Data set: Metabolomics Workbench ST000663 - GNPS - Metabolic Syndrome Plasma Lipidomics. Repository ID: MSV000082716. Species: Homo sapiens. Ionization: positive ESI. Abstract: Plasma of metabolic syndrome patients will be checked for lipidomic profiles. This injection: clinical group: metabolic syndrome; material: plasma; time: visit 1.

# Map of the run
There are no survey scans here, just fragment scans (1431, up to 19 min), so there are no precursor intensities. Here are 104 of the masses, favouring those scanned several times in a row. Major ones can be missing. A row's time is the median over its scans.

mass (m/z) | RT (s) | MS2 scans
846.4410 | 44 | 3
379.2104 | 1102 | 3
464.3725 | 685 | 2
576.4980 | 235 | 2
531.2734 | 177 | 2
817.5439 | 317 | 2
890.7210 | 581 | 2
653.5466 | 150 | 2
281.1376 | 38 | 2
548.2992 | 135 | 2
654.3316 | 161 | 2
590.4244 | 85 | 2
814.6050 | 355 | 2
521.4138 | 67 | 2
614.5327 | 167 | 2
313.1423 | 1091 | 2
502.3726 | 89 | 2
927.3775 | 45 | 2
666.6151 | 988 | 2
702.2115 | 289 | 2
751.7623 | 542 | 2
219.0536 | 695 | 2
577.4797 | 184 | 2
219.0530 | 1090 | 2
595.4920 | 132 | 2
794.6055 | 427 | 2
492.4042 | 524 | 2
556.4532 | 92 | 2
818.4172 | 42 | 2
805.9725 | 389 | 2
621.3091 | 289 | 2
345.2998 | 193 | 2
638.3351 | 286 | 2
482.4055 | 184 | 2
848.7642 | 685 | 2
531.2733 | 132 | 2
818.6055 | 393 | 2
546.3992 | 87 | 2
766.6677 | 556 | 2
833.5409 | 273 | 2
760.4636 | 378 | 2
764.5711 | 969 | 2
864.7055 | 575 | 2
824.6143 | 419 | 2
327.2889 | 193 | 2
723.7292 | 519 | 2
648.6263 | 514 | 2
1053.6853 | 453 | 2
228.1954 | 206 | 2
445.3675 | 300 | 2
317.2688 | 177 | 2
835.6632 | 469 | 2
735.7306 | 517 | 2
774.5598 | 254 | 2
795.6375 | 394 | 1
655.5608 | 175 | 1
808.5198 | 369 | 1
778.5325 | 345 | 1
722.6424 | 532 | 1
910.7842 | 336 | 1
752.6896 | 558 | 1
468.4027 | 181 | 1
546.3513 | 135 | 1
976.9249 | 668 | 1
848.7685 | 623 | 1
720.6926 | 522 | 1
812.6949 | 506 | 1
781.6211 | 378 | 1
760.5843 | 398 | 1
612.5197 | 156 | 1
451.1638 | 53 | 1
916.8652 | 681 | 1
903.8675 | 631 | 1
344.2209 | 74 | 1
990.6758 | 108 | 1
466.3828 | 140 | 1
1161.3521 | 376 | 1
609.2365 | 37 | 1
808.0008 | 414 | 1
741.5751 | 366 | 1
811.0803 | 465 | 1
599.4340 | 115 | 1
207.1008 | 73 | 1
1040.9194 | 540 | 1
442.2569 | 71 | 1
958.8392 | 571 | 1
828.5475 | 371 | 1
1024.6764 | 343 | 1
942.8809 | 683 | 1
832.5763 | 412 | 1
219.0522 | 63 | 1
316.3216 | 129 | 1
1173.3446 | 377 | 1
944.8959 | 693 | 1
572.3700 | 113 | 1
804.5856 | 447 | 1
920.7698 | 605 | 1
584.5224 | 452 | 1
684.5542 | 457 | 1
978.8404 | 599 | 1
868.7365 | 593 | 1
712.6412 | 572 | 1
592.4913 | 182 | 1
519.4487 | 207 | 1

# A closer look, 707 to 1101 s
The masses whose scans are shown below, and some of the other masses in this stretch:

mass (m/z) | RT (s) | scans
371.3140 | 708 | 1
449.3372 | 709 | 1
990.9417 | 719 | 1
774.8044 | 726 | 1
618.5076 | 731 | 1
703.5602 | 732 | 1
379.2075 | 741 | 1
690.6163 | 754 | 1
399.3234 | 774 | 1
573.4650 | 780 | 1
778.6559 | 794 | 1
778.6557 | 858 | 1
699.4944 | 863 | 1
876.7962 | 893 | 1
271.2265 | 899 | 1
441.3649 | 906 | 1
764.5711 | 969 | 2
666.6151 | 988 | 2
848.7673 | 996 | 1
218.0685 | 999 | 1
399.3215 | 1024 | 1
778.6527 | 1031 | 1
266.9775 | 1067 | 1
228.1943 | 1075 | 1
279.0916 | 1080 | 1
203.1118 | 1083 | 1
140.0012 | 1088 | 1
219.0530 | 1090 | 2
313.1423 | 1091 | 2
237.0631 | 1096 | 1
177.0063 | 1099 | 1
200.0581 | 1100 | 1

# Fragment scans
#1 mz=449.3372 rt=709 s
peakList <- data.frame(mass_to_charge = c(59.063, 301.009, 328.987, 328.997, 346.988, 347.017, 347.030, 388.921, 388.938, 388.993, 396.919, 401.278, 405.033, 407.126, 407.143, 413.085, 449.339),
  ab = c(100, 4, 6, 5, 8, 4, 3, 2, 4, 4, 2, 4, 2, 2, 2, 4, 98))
Best ion formula, uncertain: C29H46NaO2+. Another ion of the same compound would help confirm this.

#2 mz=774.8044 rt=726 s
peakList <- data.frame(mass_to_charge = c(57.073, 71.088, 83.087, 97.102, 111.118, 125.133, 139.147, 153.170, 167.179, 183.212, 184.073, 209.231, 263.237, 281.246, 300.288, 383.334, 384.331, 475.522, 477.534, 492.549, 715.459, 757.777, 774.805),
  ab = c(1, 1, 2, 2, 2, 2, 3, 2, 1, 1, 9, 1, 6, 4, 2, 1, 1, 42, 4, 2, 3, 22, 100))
Low-mass fragments fit 125.133 C9H17+, 111.118 C8H15+.

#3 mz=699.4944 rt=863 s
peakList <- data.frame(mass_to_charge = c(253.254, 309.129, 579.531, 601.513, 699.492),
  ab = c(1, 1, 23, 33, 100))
Composition C37H73NaO8P+; not identified further.

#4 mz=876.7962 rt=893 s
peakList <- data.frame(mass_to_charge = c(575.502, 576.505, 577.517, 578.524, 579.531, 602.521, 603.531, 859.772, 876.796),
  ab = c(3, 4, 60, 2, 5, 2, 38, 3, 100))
Best ion formula, uncertain: C55H104NO6+.

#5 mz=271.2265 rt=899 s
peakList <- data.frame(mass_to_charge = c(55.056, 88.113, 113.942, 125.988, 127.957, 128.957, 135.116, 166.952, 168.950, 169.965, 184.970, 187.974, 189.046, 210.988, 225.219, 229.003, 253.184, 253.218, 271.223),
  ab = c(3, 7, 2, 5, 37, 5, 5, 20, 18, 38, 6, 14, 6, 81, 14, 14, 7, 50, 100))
Neutral losses: H2O to 253.218.

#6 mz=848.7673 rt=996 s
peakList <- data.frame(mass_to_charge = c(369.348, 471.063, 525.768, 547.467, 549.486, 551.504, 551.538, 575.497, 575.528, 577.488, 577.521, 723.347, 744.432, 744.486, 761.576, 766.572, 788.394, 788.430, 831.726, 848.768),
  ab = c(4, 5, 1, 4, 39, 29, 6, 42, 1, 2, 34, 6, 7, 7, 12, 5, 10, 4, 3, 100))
Best ion formula, uncertain: C53H102NO6+. This spectrum alone may not be enough to confirm it. Confidence 0.69.
Peak assignments: m/z 549.486 C35H65O4+; m/z 551.504 C35H67O4+; m/z 551.538 C36H71O3+; m/z 577.521 C37H69O4+; m/z 848.768 precursor

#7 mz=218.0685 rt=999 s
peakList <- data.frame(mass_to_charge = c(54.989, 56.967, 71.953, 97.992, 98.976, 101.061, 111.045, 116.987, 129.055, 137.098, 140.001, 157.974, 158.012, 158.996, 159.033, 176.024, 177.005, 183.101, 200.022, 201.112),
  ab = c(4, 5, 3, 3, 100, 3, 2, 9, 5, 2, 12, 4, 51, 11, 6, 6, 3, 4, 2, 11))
Reads as calcium adduct ion (CaC7H16NO4+). Confidence 0.62.

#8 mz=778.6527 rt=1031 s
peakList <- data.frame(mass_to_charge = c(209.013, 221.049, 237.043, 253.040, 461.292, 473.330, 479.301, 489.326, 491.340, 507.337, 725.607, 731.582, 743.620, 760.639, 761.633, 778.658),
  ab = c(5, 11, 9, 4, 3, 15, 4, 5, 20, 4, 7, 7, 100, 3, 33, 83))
Neutral losses: NH3 to 761.633, H2O + NH3 to 743.620.

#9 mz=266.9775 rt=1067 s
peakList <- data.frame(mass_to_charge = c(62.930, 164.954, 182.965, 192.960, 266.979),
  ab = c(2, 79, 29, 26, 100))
Likely inorganic or metal-containing ion. Confidence 0.80.

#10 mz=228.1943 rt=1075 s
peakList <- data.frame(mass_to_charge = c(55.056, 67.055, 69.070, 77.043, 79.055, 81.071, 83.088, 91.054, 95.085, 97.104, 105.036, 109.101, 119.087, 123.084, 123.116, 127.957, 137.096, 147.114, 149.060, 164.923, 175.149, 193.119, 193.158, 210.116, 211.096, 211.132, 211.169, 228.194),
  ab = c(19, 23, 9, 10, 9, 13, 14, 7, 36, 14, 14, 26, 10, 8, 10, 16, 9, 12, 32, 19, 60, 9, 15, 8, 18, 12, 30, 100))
Neutral losses: NH3 to 211.169, H2O + NH3 to 193.158. Low-mass fragments fit 109.101 C8H13+, 95.085 C7H11+, 69.070 C5H9+.

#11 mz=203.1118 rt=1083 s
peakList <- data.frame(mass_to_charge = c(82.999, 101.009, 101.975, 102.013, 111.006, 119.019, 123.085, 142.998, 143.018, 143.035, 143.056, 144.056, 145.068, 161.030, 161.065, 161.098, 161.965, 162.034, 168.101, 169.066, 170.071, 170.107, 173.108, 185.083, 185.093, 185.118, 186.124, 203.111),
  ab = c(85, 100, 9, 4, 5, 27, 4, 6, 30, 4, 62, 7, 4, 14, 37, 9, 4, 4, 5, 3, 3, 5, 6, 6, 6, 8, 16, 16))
Neutral losses: C3H6 to 161.065.

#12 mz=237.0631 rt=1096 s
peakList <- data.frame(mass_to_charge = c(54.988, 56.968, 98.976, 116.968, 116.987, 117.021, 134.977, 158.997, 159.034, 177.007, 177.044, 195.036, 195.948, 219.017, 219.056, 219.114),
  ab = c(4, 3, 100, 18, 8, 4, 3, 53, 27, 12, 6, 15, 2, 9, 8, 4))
Formula candidates: C6H13N4O4S+ 0.23.

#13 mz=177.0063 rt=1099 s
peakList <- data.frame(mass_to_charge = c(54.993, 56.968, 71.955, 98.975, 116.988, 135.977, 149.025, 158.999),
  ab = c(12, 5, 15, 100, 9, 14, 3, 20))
Likely metal adduct ion. Confidence 0.59.

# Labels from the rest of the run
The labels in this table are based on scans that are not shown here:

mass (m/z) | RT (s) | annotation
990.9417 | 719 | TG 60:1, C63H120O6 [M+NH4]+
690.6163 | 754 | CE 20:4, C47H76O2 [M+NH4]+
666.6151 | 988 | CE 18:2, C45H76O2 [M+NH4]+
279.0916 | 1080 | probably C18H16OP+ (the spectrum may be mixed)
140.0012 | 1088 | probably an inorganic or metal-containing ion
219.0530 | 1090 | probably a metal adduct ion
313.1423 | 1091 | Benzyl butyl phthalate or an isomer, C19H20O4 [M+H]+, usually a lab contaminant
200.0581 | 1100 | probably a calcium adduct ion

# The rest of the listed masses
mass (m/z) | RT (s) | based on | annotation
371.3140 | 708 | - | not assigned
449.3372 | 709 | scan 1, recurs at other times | tentatively C29H46NaO2+ (perhaps background, or a peak's tail)
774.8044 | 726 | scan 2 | not assigned
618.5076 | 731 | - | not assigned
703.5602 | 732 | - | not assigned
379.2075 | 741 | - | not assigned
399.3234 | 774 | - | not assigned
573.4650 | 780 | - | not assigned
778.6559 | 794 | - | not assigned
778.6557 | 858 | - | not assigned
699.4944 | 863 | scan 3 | probably C37H73NaO8P+
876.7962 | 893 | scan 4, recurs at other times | perhaps an isotope peak of C55H104NO6+ (perhaps background, or a peak's tail)
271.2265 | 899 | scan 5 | not assigned
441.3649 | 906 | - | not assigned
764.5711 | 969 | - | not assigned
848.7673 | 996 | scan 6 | tentatively C53H102NO6+
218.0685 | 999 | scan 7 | probably a calcium adduct ion
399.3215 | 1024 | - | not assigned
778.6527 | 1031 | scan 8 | not assigned
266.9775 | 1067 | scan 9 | probably an inorganic or metal-containing ion
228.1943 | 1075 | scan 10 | not assigned
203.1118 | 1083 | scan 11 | not assigned
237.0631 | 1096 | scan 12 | not assigned
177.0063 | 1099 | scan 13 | probably a metal adduct ion